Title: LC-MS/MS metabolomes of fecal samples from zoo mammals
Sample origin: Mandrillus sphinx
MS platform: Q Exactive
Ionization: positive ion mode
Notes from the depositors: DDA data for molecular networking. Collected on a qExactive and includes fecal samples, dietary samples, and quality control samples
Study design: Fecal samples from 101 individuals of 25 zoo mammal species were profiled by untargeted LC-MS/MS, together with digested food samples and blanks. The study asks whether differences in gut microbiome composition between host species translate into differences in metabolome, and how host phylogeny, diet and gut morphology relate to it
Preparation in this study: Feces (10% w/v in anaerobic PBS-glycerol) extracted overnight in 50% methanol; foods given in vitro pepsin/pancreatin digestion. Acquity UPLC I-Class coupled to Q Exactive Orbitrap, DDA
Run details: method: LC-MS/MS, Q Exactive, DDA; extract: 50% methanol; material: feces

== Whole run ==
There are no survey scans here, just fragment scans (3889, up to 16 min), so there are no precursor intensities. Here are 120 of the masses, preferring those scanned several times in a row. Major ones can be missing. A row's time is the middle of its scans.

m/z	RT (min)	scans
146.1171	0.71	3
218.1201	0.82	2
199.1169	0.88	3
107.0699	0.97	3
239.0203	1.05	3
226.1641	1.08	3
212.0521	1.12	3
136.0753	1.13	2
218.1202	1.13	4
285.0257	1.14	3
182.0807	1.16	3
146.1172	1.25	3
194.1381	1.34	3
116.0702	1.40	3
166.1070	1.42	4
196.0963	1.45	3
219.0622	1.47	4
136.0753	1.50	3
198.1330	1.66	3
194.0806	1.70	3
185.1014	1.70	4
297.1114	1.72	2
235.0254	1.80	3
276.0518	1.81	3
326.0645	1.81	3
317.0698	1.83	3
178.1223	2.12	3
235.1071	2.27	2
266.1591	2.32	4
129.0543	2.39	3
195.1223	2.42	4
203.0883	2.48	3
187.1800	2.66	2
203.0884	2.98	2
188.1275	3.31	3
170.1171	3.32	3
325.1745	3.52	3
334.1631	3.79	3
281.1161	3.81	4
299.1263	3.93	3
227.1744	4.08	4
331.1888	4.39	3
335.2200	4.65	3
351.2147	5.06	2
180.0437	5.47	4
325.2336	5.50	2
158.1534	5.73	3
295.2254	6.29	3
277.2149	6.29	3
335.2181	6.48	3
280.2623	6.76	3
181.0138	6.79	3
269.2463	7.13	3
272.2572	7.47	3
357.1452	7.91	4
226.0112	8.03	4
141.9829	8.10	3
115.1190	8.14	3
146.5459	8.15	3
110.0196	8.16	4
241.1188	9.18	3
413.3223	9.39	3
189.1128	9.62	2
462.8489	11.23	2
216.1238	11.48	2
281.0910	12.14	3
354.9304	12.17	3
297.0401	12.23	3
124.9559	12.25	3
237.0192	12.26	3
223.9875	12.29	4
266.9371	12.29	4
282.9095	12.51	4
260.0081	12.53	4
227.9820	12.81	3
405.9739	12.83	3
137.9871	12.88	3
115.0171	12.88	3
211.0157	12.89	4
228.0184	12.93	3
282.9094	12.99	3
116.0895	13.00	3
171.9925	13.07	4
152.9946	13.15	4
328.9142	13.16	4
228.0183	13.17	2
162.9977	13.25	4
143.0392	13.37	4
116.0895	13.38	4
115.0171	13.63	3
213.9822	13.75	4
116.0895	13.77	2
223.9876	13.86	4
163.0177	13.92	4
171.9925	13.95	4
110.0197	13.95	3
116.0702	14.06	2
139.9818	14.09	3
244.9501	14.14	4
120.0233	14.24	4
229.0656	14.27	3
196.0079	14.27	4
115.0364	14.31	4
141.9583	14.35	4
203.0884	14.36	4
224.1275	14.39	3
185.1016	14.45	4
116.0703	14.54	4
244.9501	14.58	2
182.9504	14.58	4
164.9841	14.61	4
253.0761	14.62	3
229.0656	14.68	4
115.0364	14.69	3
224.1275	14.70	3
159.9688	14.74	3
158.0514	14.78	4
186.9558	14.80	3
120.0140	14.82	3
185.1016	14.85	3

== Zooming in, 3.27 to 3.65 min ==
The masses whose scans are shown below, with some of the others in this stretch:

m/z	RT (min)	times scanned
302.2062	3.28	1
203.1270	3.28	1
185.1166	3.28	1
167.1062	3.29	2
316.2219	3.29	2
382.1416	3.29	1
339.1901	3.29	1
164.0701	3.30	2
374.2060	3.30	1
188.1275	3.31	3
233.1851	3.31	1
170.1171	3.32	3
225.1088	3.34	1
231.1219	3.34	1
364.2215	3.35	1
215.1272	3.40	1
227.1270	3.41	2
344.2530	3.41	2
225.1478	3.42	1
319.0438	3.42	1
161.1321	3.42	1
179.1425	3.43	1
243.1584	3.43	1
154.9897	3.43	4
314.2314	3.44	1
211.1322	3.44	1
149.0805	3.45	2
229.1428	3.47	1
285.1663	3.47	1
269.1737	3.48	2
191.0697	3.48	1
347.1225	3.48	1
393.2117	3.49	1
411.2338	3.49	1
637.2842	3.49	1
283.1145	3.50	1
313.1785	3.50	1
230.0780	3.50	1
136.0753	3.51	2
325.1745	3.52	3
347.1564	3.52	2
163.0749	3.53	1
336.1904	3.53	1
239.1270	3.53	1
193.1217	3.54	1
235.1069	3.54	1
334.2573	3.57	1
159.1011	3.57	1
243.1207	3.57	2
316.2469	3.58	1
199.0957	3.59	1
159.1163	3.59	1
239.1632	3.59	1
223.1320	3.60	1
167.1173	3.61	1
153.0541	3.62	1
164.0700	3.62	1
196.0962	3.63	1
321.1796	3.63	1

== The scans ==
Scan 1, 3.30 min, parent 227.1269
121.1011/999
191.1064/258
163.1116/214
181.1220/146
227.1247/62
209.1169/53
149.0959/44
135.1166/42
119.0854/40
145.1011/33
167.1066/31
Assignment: Composition C12H19O4+; not identified further.
Peak formulas, by exact mass:
209.1169 C12H17O3+ (loss of H2O)
191.1064 C12H15O2+ (loss of 2 H2O)
181.1220 C11H17O2+ (loss of CH2O2)
163.1116 C11H15O+ (loss of CH2O2 + H2O)
149.0959 C10H13O+ (loss of C2H6O3)
135.1166 C10H15+ (loss of C2H4O4)
121.1011 C9H13+
119.0854 C9H11+

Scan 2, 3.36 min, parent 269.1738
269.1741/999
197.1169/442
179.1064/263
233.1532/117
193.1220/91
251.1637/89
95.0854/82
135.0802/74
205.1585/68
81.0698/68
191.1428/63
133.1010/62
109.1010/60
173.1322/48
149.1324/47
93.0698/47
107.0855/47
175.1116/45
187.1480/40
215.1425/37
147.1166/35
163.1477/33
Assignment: Composition C15H25O4+; not identified further.
Peak formulas, by exact mass:
269.1741 C15H25O4+ (precursor)
251.1637 C15H23O3+ (loss of H2O)
233.1532 C15H21O2+ (loss of 2 H2O)
215.1425 C15H19O+ (loss of 3 H2O)
205.1585 C14H21O+ (loss of CH2O2 + H2O)
197.1169 C11H17O3+ (loss of C4H8O)
193.1220 C12H17O2+ (loss of C3H8O2)
191.1428 C13H19O+ (loss of C2H6O3)
187.1480 C14H19+
179.1064 C11H15O2+ (loss of C4H10O2)
175.1116 C12H15O+
173.1322 C13H17+
163.1477 C12H19+
149.1324 C11H17+
147.1166 C11H15+
135.0802 C9H11O+
133.1010 C10H13+
109.1010 C8H13+
107.0855 C8H11+
95.0854 C7H11+
93.0698 C7H9+
81.0698 C6H9+

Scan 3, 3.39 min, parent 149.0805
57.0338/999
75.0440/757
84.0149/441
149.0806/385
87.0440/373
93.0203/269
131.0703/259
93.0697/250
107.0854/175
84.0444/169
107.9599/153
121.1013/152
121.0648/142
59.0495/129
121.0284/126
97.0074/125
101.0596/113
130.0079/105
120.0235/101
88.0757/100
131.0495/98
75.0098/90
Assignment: Composition C6H13O4+; not identified further.
Peak formulas, by exact mass:
149.0806 C6H13O4+ (precursor)
131.0703 C6H11O3+ (loss of H2O)
101.0596 C5H9O2+ (loss of CH4O2)
87.0440 C4H7O2+ (loss of C2H6O2)
75.0440 C3H7O2+ (loss of C3H6O2)
59.0495 C3H7O+ (loss of C3H6O3)
57.0338 C3H5O+ (loss of C3H8O3)

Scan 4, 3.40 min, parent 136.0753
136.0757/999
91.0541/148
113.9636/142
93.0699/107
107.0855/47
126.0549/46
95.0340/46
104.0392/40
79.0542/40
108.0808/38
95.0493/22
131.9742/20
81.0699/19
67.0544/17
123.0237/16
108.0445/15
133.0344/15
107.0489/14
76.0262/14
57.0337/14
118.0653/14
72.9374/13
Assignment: Composition C8H10NO+; not identified further.
Peak formulas, by exact mass:
136.0757 C8H10NO+ (precursor)
118.0653 C8H8N+ (loss of H2O)
108.0808 C7H10N+ (loss of CO)
108.0445 C6H6NO+ (loss of C2H4)
107.0489 C7H7O+ (loss of CH3N)
95.0493 C6H7O+ (loss of C2H3N)
93.0699 C7H9+ (loss of HNCO)
91.0541 C7H7+ (loss of CH3NO)
81.0699 C6H9+ (loss of C2HNO)
79.0542 C6H7+ (loss of C2H3NO)
67.0544 C5H7+ (loss of C3H3NO)
57.0337 C3H5O+ (loss of C5H5N)

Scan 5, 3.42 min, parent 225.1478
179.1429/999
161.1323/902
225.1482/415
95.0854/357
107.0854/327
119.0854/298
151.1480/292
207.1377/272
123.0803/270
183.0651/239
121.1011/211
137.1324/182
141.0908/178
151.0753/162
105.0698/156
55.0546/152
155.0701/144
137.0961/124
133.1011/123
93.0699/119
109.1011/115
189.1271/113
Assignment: Composition C13H21O3+; not identified further.
Peak formulas, by exact mass:
225.1482 C13H21O3+ (precursor)
207.1377 C13H19O2+ (loss of H2O)
189.1271 C13H17O+ (loss of 2 H2O)
179.1429 C12H19O+ (loss of CH2O2)
161.1323 C12H17+ (loss of CH2O2 + H2O)
155.0701 C8H11O3+ (loss of C5H10)
151.1480 C11H19+ (loss of C2H2O3)
151.0753 C9H11O2+ (loss of C4H10O)
141.0908 C8H13O2+ (loss of C5H8O)
137.1324 C10H17+ (loss of C3H4O3)
137.0961 C9H13O+ (loss of C4H8O2)
133.1011 C10H13+ (loss of C3H8O3)
123.0803 C8H11O+
121.1011 C9H13+
119.0854 C9H11+
109.1011 C8H13+
107.0854 C8H11+
105.0698 C8H9+
95.0854 C7H11+
93.0699 C7H9+
55.0546 C4H7+

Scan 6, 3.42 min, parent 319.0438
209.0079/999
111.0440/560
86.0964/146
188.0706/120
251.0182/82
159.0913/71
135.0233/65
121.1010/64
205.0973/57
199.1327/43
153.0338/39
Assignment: Small ions: 111.0440 C6H7O2+, 86.0964 C5H12N+.

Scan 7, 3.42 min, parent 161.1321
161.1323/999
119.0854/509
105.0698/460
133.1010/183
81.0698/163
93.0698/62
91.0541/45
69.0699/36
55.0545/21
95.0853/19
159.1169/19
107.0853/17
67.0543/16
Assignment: Composition C12H17+; not identified further.
Peak formulas, by exact mass:
161.1323 C12H17+ (precursor)
133.1010 C10H13+ (loss of C2H4)
119.0854 C9H11+ (loss of C3H6)
105.0698 C8H9+ (loss of C4H8)
93.0698 C7H9+ (loss of C5H8)
91.0541 C7H7+ (loss of C5H10)
81.0698 C6H9+ (loss of C6H8)
69.0699 C5H9+ (loss of C7H8)
55.0545 C4H7+

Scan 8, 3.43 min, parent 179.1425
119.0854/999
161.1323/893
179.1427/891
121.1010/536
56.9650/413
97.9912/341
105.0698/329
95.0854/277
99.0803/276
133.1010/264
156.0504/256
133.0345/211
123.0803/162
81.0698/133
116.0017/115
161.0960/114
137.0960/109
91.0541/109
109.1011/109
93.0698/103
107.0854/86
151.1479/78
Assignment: Composition C12H19O+; not identified further.
Peak formulas, by exact mass:
179.1427 C12H19O+ (precursor)
161.1323 C12H17+ (loss of H2O)
151.1479 C11H19+ (loss of CO)
137.0960 C9H13O+ (loss of C3H6)
133.1010 C10H13+ (loss of C2H6O)
123.0803 C8H11O+ (loss of C4H8)
121.1010 C9H13+ (loss of C3H6O)
119.0854 C9H11+ (loss of C3H8O)
109.1011 C8H13+ (loss of C4H6O)
107.0854 C8H11+ (loss of C4H8O)
105.0698 C8H9+ (loss of C4H10O)
99.0803 C6H11O+ (loss of C6H8)
95.0854 C7H11+ (loss of C5H8O)
93.0698 C7H9+ (loss of C5H10O)
91.0541 C7H7+ (loss of C5H12O)
81.0698 C6H9+ (loss of C6H10O)

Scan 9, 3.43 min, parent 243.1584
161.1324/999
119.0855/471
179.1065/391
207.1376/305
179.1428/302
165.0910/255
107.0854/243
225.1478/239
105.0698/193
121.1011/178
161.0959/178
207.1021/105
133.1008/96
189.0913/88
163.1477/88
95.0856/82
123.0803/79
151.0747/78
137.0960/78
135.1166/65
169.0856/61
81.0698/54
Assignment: Likely formula C13H22O4 ([M+H]+, ion C13H23O4+).
Peak formulas, by exact mass:
225.1478 C13H21O3+ (loss of H2O)
207.1376 C13H19O2+ (loss of 2 H2O)
179.1428 C12H19O+ (loss of CH2O2 + H2O)
179.1065 C11H15O2+
169.0856 C9H13O3+ (loss of C4H10O)
165.0910 C10H13O2+
163.1477 C12H19+ (loss of CH4O4)
161.1324 C12H17+
161.0959 C11H13O+
137.0960 C9H13O+
135.1166 C10H15+
133.1008 C10H13+
123.0803 C8H11O+
121.1011 C9H13+
119.0855 C9H11+
107.0854 C8H11+
105.0698 C8H9+
95.0856 C7H11+
81.0698 C6H9+

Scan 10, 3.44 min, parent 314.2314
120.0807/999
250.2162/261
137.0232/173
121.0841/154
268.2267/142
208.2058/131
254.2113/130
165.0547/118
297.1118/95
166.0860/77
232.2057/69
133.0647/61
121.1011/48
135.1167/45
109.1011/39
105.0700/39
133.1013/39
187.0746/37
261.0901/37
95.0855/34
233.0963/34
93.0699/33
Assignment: Composition C17H32NO4+; not identified further.
Peak formulas, by exact mass:
268.2267 C16H30NO2+ (loss of CH2O2)
254.2113 C15H28NO2+ (loss of C2H4O2)
250.2162 C16H28NO+ (loss of CH2O2 + H2O)
232.2057 C16H26N+
208.2058 C14H26N+
166.0860 C9H12NO2+
165.0547 C9H9O3+
137.0232 C7H5O3+
135.1167 C10H15+
133.0647 C9H9O+
121.1011 C9H13+
120.0807 C8H10N+

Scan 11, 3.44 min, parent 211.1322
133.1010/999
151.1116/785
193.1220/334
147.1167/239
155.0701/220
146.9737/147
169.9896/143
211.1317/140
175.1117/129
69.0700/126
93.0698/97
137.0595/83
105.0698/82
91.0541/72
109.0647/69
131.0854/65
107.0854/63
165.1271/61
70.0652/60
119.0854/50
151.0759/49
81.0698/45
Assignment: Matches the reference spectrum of Jasmonic acid. Formula C12H18O3, ion [M+H]+, structure CCC=CCC1C(=O)CCC1CC(=O)O. Belongs to Lipids and lipid-like molecules / Fatty Acyls.
Peak formulas, by exact mass:
211.1317 C12H19O3+ (precursor)
193.1220 C12H17O2+ (loss of H2O)
175.1117 C12H15O+ (loss of 2 H2O)
165.1271 C11H17O+ (loss of CH2O2)
155.0701 C8H11O3+ (loss of C4H8)
151.1116 C10H15O+ (loss of C2H4O2)
151.0759 C9H11O2+ (loss of C3H8O)
147.1167 C11H15+ (loss of CH2O2 + H2O)
137.0595 C8H9O2+ (loss of C4H10O)
133.1010 C10H13+ (loss of C2H6O3)
131.0854 C10H11+
119.0854 C9H11+ (loss of C3H8O3)
109.0647 C7H9O+
107.0854 C8H11+
105.0698 C8H9+
93.0698 C7H9+
91.0541 C7H7+
81.0698 C6H9+
69.0700 C5H9+

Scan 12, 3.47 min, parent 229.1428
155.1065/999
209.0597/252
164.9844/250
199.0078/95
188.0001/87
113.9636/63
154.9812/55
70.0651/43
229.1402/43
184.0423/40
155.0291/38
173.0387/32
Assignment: Tentative composition C12H21O4+. Another ion of the same compound would help confirm this.
Peak formulas, by exact mass:
155.1065 C9H15O2+ (loss of C3H6O2)

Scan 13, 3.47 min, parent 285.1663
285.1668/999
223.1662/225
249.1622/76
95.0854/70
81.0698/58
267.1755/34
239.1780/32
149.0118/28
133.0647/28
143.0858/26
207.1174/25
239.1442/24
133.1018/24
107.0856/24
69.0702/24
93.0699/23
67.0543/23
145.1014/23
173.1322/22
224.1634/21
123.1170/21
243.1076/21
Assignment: Small ions: 173.1322 C13H17+, 145.1014 C11H13+, 143.0858 C11H11+, 123.1170 C9H15+, 107.0856 C8H11+, 95.0854 C7H11+, 93.0699 C7H9+, 81.0698 C6H9+, 69.0702 C5H9+, 67.0543 C5H7+.

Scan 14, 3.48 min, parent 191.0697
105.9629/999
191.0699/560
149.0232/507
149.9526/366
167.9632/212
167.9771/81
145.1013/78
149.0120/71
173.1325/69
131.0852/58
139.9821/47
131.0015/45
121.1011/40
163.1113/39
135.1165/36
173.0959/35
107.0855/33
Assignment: Tentative composition C11H11O3+. Possibly formed in the source. Some main peaks are unassigned, so the spectrum may be mixed.

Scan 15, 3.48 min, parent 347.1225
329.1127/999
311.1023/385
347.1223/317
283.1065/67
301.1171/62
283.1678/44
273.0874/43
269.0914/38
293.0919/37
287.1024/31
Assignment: Likely formula C17H18N2O6 ([M+H]+, ion C17H19N2O6+).
Candidates for C17H18N2O6 [M+H]+, with the chance of each:
O=Cc1cc(CCC(=O)O)c(Cc2[nH]c(C=O)cc2CCC(=O)O)[nH]1 0.21
something else 0.79
Peak formulas, by exact mass:
347.1223 C17H19N2O6+ (precursor)
329.1127 C17H17N2O5+ (loss of H2O)
311.1023 C17H15N2O4+ (loss of 2 H2O)
301.1171 C16H17N2O4+ (loss of CH2O2)
283.1065 C16H15N2O3+ (loss of CH2O2 + H2O)
273.0874 C14H13N2O4+ (loss of C3H6O2)

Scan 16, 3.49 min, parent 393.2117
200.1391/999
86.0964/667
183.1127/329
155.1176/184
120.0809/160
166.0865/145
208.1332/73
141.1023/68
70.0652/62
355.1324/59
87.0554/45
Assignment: Likely formula C19H28N4O5 ([M+H]+, ion C19H29N4O5+). Class: Polypeptides.
Candidates for C19H28N4O5 [M+H]+, with the chance of each:
Asn-Ile-Phe, CCC(C)C(NC(=O)C(N)CC(N)=O)C(=O)NC(Cc1ccccc1)C(=O)O 0.06
Asn-Leu-Phe, CC(C)CC(NC(=O)C(N)CC(N)=O)C(=O)NC(Cc1ccccc1)C(=O)O 0.05
something else 0.89
Peak formulas, by exact mass:
208.1332 C12H18NO2+
200.1391 C9H18N3O2+
183.1127 C9H15N2O2+
166.0865 C9H12NO2+
155.1176 C8H15N2O+
141.1023 C7H13N2O+
120.0809 C8H10N+
87.0554 C3H7N2O+
86.0964 C5H12N+
70.0652 C4H8N+

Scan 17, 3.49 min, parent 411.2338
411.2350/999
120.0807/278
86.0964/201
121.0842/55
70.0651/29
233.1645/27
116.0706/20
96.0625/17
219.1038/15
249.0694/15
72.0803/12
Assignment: Small ions: 120.0807 C8H10N+, 116.0706 C5H10NO2+, 86.0964 C5H12N+, 70.0651 C4H8N+. Often a marker: 120.0807 (phenylalanine immonium), 86.0964 (leucine or isoleucine immonium); isomers are possible.

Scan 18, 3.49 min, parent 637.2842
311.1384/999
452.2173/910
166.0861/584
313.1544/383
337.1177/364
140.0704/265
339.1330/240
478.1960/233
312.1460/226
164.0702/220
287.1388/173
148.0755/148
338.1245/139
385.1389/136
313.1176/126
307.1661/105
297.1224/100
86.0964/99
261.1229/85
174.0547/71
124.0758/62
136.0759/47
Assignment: Tentative composition C33H41N4O9+. This scan alone may not settle the call.
Peak formulas, by exact mass:
478.1960 C26H28N3O6+
452.2173 C25H30N3O5+
385.1389 C20H21N2O6+
339.1330 C19H19N2O4+
337.1177 C19H17N2O4+
313.1544 C18H21N2O3+
313.1176 C17H17N2O4+
312.1460 C18H20N2O3+•
311.1384 C18H19N2O3+
307.1661 C16H23N2O4+
297.1224 C17H17N2O3+
287.1388 C16H19N2O3+
261.1229 C14H17N2O3+
174.0547 C10H8NO2+
166.0861 C9H12NO2+
164.0702 C9H10NO2+
148.0755 C9H10NO+
140.0704 C7H10NO2+
136.0759 C8H10NO+
124.0758 C7H10NO+
86.0964 C5H12N+

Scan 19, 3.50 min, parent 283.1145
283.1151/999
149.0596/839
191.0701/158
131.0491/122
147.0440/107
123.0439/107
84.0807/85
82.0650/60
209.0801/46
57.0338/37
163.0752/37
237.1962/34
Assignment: Small ions: 82.0650 C5H8N+.

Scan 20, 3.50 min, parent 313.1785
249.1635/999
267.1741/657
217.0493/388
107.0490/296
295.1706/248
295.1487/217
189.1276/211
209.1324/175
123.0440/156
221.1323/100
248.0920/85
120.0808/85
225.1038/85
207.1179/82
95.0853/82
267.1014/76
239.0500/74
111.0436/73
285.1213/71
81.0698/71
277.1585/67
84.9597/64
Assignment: Composition C20H25O3+; not identified further.
Peak formulas, by exact mass:
277.1585 C20H21O+ (loss of 2 H2O)
267.1741 C19H23O+ (loss of CH2O2)
249.1635 C19H21+ (loss of CH2O2 + H2O)
221.1323 C17H17+ (loss of C3H8O3)
209.1324 C16H17+
189.1276 C13H17O+
123.0440 C7H7O2+
111.0436 C6H7O2+
107.0490 C7H7O+
95.0853 C7H11+
81.0698 C6H9+

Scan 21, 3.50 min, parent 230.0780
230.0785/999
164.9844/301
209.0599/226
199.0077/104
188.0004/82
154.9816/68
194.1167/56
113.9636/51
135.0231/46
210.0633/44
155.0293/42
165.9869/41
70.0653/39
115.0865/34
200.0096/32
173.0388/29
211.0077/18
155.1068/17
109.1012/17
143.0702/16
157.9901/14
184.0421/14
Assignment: Small ions: 115.0865 C5H11N2O+, 70.0653 C4H8N+.

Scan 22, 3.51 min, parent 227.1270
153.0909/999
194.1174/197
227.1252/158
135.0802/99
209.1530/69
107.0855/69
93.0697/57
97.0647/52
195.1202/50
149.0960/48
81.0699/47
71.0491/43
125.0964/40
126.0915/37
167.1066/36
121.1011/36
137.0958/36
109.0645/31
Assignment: Likely formula C12H18O4 ([M+H]+, ion C12H19O4+).
Peak formulas, by exact mass:
227.1252 C12H19O4+ (precursor)
153.0909 C9H13O2+ (loss of C3H6O2)
149.0960 C10H13O+ (loss of C2H6O3)
135.0802 C9H11O+ (loss of C3H8O3)
125.0964 C8H13O+
107.0855 C8H11+
97.0647 C6H9O+
93.0697 C7H9+
81.0699 C6H9+
71.0491 C4H7O+

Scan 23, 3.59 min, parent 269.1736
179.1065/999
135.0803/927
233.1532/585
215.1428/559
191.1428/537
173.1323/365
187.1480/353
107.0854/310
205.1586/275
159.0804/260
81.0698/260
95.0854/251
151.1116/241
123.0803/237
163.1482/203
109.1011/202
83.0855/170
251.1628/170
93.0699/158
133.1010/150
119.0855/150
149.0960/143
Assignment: Likely formula C15H24O4 ([M+H]+, ion C15H25O4+).
Candidates for C15H24O4 [M+H]+, with the chance of each:
Deoxydihydro-artemisinin, CC1CCC2C(C)C(O)OC3OC4(C)CCC1C32O4 0.10
CC1CCC2C(C)COC3OC4(C)CCC1C32OO4 0.03
something else 0.87
Peak formulas, by exact mass:
233.1532 C15H21O2+ (loss of 2 H2O)
215.1428 C15H19O+ (loss of 3 H2O)
205.1586 C14H21O+ (loss of CH2O2 + H2O)
191.1428 C13H19O+ (loss of C2H6O3)
187.1480 C14H19+
179.1065 C11H15O2+ (loss of C4H10O2)
173.1323 C13H17+
163.1482 C12H19+
151.1116 C10H15O+
149.0960 C10H13O+
135.0803 C9H11O+
133.1010 C10H13+
123.0803 C8H11O+
119.0855 C9H11+
109.1011 C8H13+
107.0854 C8H11+
95.0854 C7H11+
93.0699 C7H9+
83.0855 C6H11+
81.0698 C6H9+

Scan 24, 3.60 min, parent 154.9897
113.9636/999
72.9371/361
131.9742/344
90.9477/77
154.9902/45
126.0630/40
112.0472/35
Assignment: Reads as inorganic or metal-containing ion.

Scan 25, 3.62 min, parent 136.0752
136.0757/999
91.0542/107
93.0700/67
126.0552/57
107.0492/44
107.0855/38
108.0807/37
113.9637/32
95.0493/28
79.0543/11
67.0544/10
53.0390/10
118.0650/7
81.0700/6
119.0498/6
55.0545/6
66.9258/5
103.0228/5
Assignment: Composition C8H10NO+; not identified further.
Peak formulas, by exact mass:
136.0757 C8H10NO+ (precursor)
119.0498 C8H7O+ (loss of NH3)
118.0650 C8H8N+ (loss of H2O)
108.0807 C7H10N+ (loss of CO)
107.0492 C7H7O+ (loss of CH3N)
95.0493 C6H7O+ (loss of C2H3N)
93.0700 C7H9+ (loss of HNCO)
91.0542 C7H7+ (loss of CH3NO)
81.0700 C6H9+ (loss of C2HNO)
79.0543 C6H7+ (loss of C2H3NO)
67.0544 C5H7+ (loss of C3H3NO)
55.0545 C4H7+ (loss of C4H3NO)
53.0390 C4H5+ (loss of C4H5NO)

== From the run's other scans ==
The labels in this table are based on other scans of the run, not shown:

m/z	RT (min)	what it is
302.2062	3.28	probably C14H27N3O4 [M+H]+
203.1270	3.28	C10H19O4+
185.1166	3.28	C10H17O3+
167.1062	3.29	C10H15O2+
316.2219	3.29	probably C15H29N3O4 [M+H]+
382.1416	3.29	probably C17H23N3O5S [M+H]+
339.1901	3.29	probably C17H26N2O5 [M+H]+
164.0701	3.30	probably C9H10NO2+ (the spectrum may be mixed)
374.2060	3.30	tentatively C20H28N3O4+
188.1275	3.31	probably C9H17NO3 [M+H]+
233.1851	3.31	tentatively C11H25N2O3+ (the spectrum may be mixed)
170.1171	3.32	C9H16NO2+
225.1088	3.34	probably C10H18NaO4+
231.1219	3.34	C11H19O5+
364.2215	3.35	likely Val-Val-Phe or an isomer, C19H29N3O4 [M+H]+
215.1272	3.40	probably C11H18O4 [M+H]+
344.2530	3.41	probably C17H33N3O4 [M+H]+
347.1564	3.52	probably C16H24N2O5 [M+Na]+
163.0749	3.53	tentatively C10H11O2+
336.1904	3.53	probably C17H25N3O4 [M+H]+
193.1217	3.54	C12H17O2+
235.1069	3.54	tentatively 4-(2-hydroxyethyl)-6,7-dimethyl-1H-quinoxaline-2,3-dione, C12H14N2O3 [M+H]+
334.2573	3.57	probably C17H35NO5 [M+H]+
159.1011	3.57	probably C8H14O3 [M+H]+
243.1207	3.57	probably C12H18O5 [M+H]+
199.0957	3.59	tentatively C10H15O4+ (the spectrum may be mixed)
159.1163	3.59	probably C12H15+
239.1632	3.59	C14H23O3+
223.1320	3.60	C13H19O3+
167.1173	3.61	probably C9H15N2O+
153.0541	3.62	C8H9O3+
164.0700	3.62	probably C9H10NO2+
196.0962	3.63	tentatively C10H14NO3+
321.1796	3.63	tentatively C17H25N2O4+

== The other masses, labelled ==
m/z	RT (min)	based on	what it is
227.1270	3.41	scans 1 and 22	probably C12H18O4 [M+H]+
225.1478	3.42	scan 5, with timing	probably [M+H-H2O]+ of the molecule that gives 243.1584 (C13H22O4)
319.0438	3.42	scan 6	unknown
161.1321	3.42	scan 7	C12H17+
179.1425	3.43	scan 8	C12H19O+
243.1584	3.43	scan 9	probably C13H22O4 [M+H]+
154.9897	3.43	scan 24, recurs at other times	probably an inorganic or metal-containing ion (perhaps background, or a peak's tail)
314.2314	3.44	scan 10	C17H32NO4+
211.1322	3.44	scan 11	putatively Jasmonic acid, C12H18O3 [M+H]+
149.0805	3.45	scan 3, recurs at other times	C6H13O4+ (perhaps background, or a peak's tail)
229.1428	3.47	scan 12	tentatively C12H21O4+
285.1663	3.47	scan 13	unknown
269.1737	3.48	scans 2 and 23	probably C15H24O4 [M+H]+
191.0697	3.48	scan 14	tentatively C11H11O3+ (the spectrum may be mixed)
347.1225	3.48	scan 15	probably C17H18N2O6 [M+H]+
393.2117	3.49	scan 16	probably C19H28N4O5 [M+H]+
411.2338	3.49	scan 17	unknown
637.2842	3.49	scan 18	tentatively C33H41N4O9+
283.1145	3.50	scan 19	unknown
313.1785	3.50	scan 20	C20H25O3+
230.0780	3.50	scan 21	unknown
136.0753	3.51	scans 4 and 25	C8H10NO+
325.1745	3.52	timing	probably [M+H]+ of the molecule that gives 347.1564 (C16H24N2O5)
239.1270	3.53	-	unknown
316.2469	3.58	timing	probably [M+H-H2O]+ of the molecule that gives 334.2573 (C17H35NO5)

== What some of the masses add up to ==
- At 3.43 min, 2 masses probably come from one molecule, C13H22O4: 243.1584 [M+H]+ and 225.1478 [M+H-H2O]+.
- At 3.52 min, 2 masses probably come from one molecule, C16H24N2O5: 347.1564 [M+Na]+ and 325.1745 [M+H]+.
- At 3.57 min, 2 masses probably come from one molecule, C17H35NO5: 334.2573 [M+H]+ and 316.2469 [M+H-H2O]+.